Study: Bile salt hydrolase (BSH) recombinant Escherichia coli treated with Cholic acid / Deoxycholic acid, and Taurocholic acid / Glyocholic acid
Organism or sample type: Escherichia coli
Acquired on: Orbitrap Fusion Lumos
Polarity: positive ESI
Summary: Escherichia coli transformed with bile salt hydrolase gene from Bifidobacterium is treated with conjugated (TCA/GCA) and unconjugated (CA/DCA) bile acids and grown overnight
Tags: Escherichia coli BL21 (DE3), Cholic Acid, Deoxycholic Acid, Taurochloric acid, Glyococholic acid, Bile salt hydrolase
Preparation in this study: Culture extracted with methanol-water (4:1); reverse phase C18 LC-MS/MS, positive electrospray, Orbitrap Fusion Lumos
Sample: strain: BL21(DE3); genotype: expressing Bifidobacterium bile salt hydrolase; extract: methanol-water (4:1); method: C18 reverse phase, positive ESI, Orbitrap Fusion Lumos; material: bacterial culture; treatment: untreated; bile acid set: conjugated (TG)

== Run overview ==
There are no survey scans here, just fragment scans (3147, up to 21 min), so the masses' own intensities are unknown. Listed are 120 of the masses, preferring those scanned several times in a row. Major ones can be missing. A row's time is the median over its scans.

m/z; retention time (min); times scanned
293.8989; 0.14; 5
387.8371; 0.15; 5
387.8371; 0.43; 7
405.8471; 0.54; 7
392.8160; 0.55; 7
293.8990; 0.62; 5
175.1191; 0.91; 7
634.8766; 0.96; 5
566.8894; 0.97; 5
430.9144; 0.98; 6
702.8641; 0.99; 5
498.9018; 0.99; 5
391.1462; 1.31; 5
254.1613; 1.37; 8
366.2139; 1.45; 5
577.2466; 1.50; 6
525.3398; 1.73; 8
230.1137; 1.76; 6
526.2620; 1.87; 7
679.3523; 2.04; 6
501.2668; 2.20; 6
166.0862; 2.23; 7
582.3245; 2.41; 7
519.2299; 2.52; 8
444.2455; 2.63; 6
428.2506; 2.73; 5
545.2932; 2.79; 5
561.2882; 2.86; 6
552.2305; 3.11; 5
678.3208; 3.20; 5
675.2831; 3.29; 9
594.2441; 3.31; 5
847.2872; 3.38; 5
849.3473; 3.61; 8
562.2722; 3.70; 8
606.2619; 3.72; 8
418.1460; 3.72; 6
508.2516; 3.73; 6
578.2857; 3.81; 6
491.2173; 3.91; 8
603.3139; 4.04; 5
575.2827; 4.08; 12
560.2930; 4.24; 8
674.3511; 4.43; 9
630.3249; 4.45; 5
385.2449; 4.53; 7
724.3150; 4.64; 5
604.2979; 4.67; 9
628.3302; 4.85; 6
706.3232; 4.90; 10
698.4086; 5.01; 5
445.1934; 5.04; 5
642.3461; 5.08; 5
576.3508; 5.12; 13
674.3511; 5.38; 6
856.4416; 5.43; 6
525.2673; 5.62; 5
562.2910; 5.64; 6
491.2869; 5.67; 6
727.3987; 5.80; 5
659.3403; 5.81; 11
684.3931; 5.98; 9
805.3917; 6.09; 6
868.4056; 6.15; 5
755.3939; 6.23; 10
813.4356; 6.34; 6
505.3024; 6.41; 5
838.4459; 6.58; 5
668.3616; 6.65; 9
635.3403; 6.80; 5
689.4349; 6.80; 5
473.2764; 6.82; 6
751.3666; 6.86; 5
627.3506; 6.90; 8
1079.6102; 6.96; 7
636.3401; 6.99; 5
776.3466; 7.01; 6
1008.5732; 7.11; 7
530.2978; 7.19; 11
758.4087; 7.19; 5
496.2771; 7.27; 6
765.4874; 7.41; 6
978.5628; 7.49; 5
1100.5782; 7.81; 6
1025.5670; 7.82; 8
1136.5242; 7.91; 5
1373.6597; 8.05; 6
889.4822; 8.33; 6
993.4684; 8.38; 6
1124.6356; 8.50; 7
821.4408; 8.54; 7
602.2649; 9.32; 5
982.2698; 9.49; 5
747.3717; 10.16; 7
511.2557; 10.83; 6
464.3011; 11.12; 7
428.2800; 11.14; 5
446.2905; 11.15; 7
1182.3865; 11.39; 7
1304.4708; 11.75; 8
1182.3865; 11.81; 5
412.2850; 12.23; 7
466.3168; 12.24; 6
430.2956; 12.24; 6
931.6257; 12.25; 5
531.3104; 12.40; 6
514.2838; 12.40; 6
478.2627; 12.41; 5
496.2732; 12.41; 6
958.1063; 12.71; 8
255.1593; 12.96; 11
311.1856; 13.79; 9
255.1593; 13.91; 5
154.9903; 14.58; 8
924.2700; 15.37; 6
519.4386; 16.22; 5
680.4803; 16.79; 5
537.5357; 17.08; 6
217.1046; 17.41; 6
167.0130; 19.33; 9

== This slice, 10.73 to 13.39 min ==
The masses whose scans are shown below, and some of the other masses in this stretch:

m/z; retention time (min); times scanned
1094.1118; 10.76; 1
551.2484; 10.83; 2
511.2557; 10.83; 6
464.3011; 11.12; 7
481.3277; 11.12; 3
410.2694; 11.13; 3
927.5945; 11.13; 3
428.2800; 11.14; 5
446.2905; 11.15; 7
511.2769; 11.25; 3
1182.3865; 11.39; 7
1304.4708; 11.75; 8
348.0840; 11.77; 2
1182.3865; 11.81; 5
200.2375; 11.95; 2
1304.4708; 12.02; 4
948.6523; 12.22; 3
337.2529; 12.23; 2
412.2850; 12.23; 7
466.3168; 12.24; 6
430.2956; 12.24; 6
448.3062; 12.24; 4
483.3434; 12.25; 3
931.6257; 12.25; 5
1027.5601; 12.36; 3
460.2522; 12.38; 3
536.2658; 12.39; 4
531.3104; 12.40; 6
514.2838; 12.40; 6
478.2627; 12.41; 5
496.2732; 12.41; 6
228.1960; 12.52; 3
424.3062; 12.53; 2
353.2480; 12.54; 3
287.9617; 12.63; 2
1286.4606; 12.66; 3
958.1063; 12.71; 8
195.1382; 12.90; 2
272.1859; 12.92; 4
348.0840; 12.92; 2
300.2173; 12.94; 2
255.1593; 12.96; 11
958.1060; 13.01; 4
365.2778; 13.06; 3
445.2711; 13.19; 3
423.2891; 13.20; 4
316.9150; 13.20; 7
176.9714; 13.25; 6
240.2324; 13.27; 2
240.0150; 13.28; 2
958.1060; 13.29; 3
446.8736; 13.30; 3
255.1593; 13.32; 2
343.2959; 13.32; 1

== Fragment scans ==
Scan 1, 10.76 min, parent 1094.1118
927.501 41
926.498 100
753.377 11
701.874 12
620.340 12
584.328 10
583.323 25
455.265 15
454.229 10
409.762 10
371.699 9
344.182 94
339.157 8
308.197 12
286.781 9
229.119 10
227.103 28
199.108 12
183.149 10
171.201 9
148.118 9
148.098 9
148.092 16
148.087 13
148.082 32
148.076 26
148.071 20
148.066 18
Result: Unassigned.

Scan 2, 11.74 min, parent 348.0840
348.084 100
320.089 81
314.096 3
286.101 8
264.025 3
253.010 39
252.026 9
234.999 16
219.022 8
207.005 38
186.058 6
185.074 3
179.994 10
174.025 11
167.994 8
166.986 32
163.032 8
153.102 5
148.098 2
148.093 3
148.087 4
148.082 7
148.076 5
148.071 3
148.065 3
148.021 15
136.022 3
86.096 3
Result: Neutral losses: CO to 320.089. Formula candidates: C16H18N3O2S2+ 0.83. Top candidate: [M+H]+ of C16H17N3O2S2. Assuming C16H18N3O2S2+: peaks explained: 320.089 C15H18N3OS2+, 314.096 C16H16N3O2S+, 286.101 C15H16N3OS+, 253.010 C10H9N2O2S2+, 252.026 C10H10N3OS2+, 234.999 C10H7N2OS2+, 219.022 C10H7N2O2S+, 207.005 C9H7N2S2+, 186.058 C8H12NO2S+, 179.994 C8H6NS2+, 167.994 C7H6NS2+, 163.032 C8H7N2S+, 153.102 C8H13N2O+, 148.021 C8H6NS+.

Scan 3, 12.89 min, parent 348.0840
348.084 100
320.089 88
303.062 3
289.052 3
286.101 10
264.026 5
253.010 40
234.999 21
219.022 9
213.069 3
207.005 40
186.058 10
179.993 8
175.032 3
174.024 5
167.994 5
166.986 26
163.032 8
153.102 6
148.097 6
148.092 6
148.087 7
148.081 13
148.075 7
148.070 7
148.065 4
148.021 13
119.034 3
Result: Neutral losses: CO to 320.089. Formula candidates: C16H18N3O2S2+ 0.75. Top candidate: [M+H]+ of C16H17N3O2S2. Assuming C16H18N3O2S2+: peaks explained: 320.089 C15H18N3OS2+, 286.101 C15H16N3OS+, 264.026 C11H10N3OS2+, 253.010 C10H9N2O2S2+, 234.999 C10H7N2OS2+, 219.022 C10H7N2O2S+, 207.005 C9H7N2S2+, 186.058 C8H12NO2S+, 179.993 C8H6NS2+, 167.994 C7H6NS2+, 163.032 C8H7N2S+, 153.102 C8H13N2O+, 148.021 C8H6NS+.

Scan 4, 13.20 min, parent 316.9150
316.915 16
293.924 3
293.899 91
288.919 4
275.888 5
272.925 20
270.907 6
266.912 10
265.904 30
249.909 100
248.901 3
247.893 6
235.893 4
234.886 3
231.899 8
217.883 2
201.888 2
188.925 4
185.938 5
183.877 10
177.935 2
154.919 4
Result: Reads as inorganic or metal-containing ion.

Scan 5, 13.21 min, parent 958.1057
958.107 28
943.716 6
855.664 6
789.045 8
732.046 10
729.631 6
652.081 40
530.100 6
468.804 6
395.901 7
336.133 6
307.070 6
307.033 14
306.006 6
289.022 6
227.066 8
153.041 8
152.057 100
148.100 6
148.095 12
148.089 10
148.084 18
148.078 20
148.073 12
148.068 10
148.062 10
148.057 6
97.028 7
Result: Likely formula C28H35N9O23P3 ([M]+, ion C28H35N9O23P3+).
Assigned peaks: 97.028: C5H5O2+; 152.057: C5H6N5O+; 153.041: C5H5N4O2+; 958.107: C28H35N9O23P3+ (precursor)

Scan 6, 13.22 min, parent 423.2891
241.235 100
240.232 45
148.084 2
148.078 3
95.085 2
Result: Composition C20H43N2O5S+; not identified further.

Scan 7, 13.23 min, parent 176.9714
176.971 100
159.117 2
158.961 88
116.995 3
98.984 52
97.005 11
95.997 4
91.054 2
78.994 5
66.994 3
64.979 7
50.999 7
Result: [M+H]+ of CH6O6P2; best candidate, uncertain: Medronic acid, O=P(O)(O)CP(=O)(O)O. Class: Organic phosphonic acids and derivatives.
Possible structures for CH6O6P2 [M+H]+ (probability): Medronic acid, O=P(O)(O)CP(=O)(O)O: 65%; other: 35%
Assigned peaks: 97.005: CH6O3P+ (loss of HPO3); 158.961: CH5O5P2+ (loss of H2O); 176.971: CH7O6P2+ (precursor)

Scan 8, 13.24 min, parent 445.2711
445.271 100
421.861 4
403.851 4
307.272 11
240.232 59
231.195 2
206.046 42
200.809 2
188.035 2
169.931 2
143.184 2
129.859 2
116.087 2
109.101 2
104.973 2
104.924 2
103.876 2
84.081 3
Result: Likely CCCCCCCCCCCC(=O)NCCC[N+](C)(C)CC(O)CS(=O)(=O)[O-] or a close isomer (C20H42N2O5S, [M+Na]+).
Assigned peaks: 84.081: C5H10N+; 240.232: C15H30NO+; 307.272: C17H36N2NaO+; 445.271: C20H42N2NaO5S+ (precursor)

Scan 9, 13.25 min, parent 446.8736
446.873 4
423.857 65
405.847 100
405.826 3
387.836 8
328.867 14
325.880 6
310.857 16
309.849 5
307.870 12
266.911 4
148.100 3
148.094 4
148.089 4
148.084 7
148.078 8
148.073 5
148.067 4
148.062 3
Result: Reads as inorganic or metal-containing ion.

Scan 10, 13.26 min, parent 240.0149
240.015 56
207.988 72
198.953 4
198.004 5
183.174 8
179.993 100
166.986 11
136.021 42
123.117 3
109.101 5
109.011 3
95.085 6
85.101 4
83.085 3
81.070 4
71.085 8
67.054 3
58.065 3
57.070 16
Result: [M+H]+ of C10H9NO2S2; best candidate, uncertain: methyl 2-(1,3-benzothiazol-2-ylsulfanyl)acetate, COC(=O)CSc1nc2ccccc2s1. Class: Benzothiazoles.
Possible structures for C10H9NO2S2 [M+H]+ (probability): methyl 2-(1,3-benzothiazol-2-ylsulfanyl)acetate, COC(=O)CSc1nc2ccccc2s1: 67%; other: 33%
Assigned peaks: 136.021: C7H6NS+; 166.986: C7H5NS2+•; 179.993: C8H6NS2+ (loss of C2H4O2); 198.004: C8H8NOS2+ (loss of C2H2O); 207.988: C9H6NOS2+ (loss of CH4O); 240.015: C10H10NO2S2+ (precursor)

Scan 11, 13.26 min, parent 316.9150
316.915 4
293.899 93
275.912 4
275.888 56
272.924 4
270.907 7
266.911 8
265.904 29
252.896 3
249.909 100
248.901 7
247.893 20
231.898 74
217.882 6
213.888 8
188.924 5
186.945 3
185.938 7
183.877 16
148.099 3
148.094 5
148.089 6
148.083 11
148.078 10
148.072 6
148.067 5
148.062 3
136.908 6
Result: Reads as inorganic or metal-containing ion.

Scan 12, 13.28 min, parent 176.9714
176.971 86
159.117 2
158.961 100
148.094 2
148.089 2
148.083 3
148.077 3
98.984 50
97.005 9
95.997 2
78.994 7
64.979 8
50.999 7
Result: [M+H]+ of CH6O6P2; best candidate, uncertain: Medronic acid, O=P(O)(O)CP(=O)(O)O. Class: Organic phosphonic acids and derivatives.
Possible structures for CH6O6P2 [M+H]+ (probability): Medronic acid, O=P(O)(O)CP(=O)(O)O: 65%; other: 35%
Assigned peaks: 97.005: CH6O3P+ (loss of HPO3); 158.961: CH5O5P2+ (loss of H2O); 176.971: CH7O6P2+ (precursor)

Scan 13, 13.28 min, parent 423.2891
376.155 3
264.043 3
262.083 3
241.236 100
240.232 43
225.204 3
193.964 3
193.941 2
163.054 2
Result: Elutes with scan 8, and the two masses fit one molecule, C20H42N2O5S, as [M+Na]+ there and [M+H]+ here. The ion is then C20H43N2O5S+.

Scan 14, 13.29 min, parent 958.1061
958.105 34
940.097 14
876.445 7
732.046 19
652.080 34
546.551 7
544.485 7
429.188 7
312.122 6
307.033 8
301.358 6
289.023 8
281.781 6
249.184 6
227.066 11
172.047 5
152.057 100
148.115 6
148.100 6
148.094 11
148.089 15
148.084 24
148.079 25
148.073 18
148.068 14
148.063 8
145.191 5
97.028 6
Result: Likely formula C28H35N9O23P3 ([M]+, ion C28H35N9O23P3+).
Assigned peaks: 97.028: C5H5O2+; 152.057: C5H6N5O+; 958.105: C28H35N9O23P3+ (precursor)

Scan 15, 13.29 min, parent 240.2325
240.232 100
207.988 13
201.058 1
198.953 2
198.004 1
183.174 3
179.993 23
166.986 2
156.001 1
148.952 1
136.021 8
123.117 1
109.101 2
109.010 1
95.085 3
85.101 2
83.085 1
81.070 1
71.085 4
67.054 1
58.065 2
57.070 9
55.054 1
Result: Ion formula probably C15H30NO+. A better scan would help confirm this.

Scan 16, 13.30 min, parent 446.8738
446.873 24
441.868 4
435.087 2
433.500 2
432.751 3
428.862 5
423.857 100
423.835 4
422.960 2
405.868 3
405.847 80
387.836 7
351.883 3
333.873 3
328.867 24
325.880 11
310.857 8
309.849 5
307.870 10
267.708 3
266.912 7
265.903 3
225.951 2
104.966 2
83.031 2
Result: Reads as inorganic or metal-containing ion.

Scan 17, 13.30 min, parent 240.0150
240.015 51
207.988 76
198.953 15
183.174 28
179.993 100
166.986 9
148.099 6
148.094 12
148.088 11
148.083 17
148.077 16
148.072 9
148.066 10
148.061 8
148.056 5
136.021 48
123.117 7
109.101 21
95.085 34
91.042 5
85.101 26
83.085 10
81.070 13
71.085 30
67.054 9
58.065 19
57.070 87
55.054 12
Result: [M+H]+ of C10H9NO2S2; best candidate, uncertain: methyl 2-(1,3-benzothiazol-2-ylsulfanyl)acetate, COC(=O)CSc1nc2ccccc2s1.

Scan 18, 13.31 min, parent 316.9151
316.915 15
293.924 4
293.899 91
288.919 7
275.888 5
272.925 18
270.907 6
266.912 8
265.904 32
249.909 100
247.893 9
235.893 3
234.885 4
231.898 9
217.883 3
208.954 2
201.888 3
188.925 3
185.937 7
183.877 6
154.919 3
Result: Reads as inorganic or metal-containing ion.

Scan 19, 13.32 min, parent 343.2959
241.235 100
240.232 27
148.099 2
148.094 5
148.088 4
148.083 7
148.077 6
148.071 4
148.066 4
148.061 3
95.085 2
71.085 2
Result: Ion formula probably C19H39N2O3+. Much of the strong signal is not assigned to this ion.

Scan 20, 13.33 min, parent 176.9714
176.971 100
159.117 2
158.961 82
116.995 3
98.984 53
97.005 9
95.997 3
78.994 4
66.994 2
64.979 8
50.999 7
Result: [M+H]+ of CH6O6P2; best candidate, uncertain: Medronic acid, O=P(O)(O)CP(=O)(O)O. Class: Organic phosphonic acids and derivatives.
Possible structures for CH6O6P2 [M+H]+ (probability): Medronic acid, O=P(O)(O)CP(=O)(O)O: 65%; other: 35%
Assigned peaks: 97.005: CH6O3P+ (loss of HPO3); 158.961: CH5O5P2+ (loss of H2O); 176.971: CH7O6P2+ (precursor)

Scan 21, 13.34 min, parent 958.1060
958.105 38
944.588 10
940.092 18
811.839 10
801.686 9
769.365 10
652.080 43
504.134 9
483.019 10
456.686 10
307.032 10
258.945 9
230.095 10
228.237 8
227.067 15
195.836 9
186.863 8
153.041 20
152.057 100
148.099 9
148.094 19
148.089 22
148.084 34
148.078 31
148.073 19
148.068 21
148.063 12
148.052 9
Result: Likely formula C28H35N9O23P3 ([M]+, ion C28H35N9O23P3+).
Assigned peaks: 152.057: C5H6N5O+; 153.041: C5H5N4O2+; 940.092: C28H33N9O22P3+ (loss of H2O); 958.105: C28H35N9O23P3+ (precursor)

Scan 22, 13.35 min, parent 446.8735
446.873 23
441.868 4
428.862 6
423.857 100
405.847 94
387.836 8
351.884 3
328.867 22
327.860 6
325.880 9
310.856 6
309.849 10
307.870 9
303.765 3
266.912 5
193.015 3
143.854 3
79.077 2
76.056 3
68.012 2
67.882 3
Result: Reads as inorganic or metal-containing ion.

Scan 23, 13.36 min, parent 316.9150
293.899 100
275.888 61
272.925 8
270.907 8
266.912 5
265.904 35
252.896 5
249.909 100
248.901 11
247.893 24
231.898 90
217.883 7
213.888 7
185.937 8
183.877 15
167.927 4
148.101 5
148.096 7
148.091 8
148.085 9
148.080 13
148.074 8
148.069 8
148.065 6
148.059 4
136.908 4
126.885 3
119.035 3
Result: Reads as inorganic or metal-containing ion.

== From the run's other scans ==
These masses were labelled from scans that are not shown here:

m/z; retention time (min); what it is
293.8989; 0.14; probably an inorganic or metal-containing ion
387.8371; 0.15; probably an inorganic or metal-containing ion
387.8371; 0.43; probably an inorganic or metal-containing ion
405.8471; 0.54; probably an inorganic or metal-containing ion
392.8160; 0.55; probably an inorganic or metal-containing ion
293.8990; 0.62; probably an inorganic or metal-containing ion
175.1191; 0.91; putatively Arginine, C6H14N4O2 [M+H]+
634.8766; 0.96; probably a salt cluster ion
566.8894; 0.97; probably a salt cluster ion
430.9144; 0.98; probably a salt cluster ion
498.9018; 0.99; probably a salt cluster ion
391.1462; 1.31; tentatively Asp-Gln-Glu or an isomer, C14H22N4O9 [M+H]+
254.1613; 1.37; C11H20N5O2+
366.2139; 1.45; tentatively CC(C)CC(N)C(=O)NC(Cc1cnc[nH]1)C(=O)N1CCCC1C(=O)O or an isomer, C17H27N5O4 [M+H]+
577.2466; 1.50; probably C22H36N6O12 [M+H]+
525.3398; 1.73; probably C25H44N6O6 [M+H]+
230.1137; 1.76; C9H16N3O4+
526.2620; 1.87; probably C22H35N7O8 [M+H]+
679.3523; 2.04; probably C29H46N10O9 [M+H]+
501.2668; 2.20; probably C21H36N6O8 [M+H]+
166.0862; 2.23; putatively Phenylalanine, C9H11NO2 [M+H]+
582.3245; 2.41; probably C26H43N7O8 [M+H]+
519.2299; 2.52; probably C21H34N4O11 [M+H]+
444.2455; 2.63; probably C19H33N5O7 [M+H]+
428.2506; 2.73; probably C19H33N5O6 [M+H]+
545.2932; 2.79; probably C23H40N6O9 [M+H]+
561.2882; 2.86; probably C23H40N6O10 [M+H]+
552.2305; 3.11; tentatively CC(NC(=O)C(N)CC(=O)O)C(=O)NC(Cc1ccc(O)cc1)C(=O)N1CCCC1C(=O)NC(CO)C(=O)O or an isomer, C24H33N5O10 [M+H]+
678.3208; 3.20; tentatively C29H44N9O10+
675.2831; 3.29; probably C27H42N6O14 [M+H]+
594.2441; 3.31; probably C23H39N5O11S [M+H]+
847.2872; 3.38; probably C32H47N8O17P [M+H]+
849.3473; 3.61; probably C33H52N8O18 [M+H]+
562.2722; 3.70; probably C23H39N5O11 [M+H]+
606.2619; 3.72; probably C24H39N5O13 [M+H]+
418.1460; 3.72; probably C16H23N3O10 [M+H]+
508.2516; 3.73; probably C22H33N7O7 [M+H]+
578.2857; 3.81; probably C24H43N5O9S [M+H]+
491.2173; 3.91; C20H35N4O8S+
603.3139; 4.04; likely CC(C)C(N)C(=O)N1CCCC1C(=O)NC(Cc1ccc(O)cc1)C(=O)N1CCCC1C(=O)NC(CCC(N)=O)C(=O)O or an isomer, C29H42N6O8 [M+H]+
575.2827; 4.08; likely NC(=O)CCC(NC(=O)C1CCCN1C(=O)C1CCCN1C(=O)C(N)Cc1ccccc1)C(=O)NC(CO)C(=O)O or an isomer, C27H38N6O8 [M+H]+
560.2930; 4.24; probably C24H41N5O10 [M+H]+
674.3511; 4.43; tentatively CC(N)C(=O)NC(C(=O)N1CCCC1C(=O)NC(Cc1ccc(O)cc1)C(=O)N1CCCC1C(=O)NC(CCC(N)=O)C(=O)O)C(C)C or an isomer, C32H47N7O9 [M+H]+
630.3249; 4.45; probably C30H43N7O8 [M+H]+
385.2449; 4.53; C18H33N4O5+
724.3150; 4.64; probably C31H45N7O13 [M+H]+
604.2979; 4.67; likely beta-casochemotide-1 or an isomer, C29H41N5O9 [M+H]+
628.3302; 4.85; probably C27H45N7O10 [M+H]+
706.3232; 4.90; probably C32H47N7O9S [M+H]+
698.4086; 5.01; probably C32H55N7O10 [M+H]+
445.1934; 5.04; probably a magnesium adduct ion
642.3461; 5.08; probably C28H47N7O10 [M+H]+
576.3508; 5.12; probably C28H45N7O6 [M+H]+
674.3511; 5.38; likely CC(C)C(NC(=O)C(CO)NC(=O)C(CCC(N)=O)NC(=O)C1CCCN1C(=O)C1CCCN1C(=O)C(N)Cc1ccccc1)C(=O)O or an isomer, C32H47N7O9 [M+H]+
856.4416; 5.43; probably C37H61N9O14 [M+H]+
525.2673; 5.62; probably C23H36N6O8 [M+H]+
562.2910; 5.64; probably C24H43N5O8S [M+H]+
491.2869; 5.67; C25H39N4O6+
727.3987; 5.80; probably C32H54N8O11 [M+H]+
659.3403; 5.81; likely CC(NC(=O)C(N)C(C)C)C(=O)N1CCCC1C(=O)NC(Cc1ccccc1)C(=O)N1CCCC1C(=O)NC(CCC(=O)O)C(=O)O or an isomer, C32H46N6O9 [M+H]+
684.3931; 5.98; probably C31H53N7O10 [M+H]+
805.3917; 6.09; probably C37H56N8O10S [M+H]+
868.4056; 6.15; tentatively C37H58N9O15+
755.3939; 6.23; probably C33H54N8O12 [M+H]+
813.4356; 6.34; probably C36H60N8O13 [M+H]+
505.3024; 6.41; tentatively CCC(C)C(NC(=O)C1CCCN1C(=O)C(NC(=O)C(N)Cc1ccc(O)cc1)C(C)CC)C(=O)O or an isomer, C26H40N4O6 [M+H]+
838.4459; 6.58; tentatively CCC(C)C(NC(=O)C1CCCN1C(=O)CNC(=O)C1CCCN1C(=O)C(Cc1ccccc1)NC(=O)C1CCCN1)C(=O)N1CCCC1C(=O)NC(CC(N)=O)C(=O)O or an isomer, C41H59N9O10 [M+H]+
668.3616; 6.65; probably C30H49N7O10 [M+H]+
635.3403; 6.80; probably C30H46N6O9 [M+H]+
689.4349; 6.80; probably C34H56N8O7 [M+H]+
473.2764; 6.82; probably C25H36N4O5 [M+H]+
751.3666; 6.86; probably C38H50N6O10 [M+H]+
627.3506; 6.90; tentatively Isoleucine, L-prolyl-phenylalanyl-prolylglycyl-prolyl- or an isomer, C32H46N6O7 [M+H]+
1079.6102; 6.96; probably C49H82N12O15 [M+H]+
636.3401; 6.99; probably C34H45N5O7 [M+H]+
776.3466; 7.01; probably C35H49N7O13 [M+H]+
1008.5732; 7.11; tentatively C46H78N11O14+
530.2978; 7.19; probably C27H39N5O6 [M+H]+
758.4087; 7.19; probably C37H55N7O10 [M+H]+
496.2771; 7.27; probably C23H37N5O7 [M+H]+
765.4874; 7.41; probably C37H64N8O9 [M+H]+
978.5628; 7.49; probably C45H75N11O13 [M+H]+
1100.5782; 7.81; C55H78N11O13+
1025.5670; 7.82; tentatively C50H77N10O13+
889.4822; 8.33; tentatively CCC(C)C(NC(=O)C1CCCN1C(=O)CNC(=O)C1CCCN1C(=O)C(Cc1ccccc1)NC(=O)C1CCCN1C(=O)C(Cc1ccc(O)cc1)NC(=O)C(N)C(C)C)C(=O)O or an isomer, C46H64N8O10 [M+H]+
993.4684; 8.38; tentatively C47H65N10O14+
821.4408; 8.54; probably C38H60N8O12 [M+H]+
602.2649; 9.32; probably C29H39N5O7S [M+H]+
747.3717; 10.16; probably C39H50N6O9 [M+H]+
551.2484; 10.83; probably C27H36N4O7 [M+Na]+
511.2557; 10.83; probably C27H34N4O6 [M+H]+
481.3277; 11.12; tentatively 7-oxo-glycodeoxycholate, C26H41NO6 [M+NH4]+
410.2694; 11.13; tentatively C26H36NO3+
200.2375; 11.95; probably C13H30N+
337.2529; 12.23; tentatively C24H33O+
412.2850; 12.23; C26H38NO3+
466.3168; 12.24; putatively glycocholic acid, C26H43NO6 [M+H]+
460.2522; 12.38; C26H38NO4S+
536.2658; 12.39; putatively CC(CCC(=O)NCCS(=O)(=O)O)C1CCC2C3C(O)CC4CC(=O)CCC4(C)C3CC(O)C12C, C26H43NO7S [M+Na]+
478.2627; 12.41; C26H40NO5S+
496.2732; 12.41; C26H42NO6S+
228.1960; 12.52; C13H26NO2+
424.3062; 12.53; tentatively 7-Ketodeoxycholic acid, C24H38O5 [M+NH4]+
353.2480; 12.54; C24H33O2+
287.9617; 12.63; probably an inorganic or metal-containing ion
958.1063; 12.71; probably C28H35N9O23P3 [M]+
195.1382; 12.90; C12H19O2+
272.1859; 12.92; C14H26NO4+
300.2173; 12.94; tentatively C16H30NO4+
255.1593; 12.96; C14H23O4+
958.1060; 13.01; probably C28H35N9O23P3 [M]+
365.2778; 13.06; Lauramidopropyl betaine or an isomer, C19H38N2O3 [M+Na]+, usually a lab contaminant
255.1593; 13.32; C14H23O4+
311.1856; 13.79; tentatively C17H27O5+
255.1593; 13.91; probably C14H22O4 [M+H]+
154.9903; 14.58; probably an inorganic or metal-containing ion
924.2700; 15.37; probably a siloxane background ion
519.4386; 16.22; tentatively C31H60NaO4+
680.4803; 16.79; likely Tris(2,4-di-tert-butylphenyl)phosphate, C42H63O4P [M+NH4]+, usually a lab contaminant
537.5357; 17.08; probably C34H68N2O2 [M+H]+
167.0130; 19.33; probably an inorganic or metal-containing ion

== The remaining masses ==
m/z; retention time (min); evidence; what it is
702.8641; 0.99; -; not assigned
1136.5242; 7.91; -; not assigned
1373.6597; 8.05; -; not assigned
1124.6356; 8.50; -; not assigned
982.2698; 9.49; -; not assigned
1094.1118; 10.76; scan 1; not assigned
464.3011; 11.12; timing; probably [M+H]+ of the molecule that gives 481.3277 (tentatively 7-oxo-glycodeoxycholate)
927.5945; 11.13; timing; probably [2M+H]+ of the molecule that gives 481.3277 (tentatively 7-oxo-glycodeoxycholate)
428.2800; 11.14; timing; probably [M+H-2H2O]+ of the molecule that gives 481.3277 (tentatively 7-oxo-glycodeoxycholate)
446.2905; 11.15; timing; probably [M+H-H2O]+ of the molecule that gives 481.3277 (tentatively 7-oxo-glycodeoxycholate)
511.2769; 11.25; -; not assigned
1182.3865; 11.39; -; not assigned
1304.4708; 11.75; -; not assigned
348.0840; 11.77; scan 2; not assigned
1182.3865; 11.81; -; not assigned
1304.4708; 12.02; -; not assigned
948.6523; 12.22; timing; probably [2M+NH4]+ of the molecule that gives 466.3168 (putatively glycocholic acid)
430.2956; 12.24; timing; probably [M+H-2H2O]+ of the molecule that gives 466.3168 (putatively glycocholic acid)
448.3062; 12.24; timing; probably [M+H-H2O]+ of the molecule that gives 466.3168 (putatively glycocholic acid)
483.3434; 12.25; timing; probably [M+NH4]+ of the molecule that gives 466.3168 (putatively glycocholic acid)
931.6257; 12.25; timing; probably [2M+H]+ of the molecule that gives 466.3168 (putatively glycocholic acid)
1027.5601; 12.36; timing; probably [2M+H]+ of the molecule that gives 536.2658 (C26H43NO7S)
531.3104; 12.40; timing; probably [M+NH4]+ of the molecule that gives 536.2658 (C26H43NO7S)
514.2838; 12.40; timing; probably [M+H]+ of the molecule that gives 536.2658 (C26H43NO7S)
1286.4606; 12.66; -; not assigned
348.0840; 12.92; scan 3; not assigned
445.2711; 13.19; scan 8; likely CCCCCCCCCCCC(=O)NCCC[N+](C)(C)CC(O)CS(=O)(=O)[O-] or an isomer, C20H42N2O5S [M+Na]+, usually a lab contaminant
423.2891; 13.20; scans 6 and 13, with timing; probably [M+H]+ of the molecule that gives 445.2711 (C20H42N2O5S), usually a lab contaminant
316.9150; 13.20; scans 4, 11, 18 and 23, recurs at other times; probably an inorganic or metal-containing ion (perhaps background, or a peak's tail)
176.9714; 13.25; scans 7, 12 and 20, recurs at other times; tentatively Medronic acid, CH6O6P2 [M+H]+ (perhaps background, or a peak's tail)
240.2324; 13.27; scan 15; tentatively C15H30NO+
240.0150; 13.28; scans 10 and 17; tentatively methyl 2-(1,3-benzothiazol-2-ylsulfanyl)acetate, C10H9NO2S2 [M+H]+, usually a lab contaminant
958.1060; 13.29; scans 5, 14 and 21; probably C28H35N9O23P3 [M]+
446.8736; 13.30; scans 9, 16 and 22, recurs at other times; probably an inorganic or metal-containing ion (perhaps background, or a peak's tail)
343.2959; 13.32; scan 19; tentatively C19H39N2O3+ (the spectrum may be mixed)
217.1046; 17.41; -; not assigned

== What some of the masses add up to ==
- At 11.12 min, 5 masses probably come from one molecule, tentatively 7-oxo-glycodeoxycholate (C26H41NO6): 481.3277 [M+NH4]+, 464.3011 [M+H]+, 446.2905 [M+H-H2O]+, 428.2800 [M+H-2H2O]+ and 927.5945 [2M+H]+.
- At 12.24 min, 6 masses probably come from one molecule, putatively glycocholic acid (C26H43NO6): 466.3168 [M+H]+, 483.3434 [M+NH4]+, 448.3062 [M+H-H2O]+, 430.2956 [M+H-2H2O]+, 931.6257 [2M+H]+ and 948.6523 [2M+NH4]+.
- At 12.39 min, 4 masses probably come from one molecule, putatively CC(CCC(=O)NCCS(=O)(=O)O)C1CCC2C3C(O)CC4CC(=O)CCC4(C)C3CC(O)C12C (C26H43NO7S): 536.2658 [M+Na]+, 514.2838 [M+H]+, 531.3104 [M+NH4]+ and 1027.5601 [2M+H]+.
- At 13.19 min, 2 masses probably come from one molecule, likely CCCCCCCCCCCC(=O)NCCC[N+](C)(C)CC(O)CS(=O)(=O)[O-] or an isomer (C20H42N2O5S), usually a lab contaminant: 445.2711 [M+Na]+ and 423.2891 [M+H]+.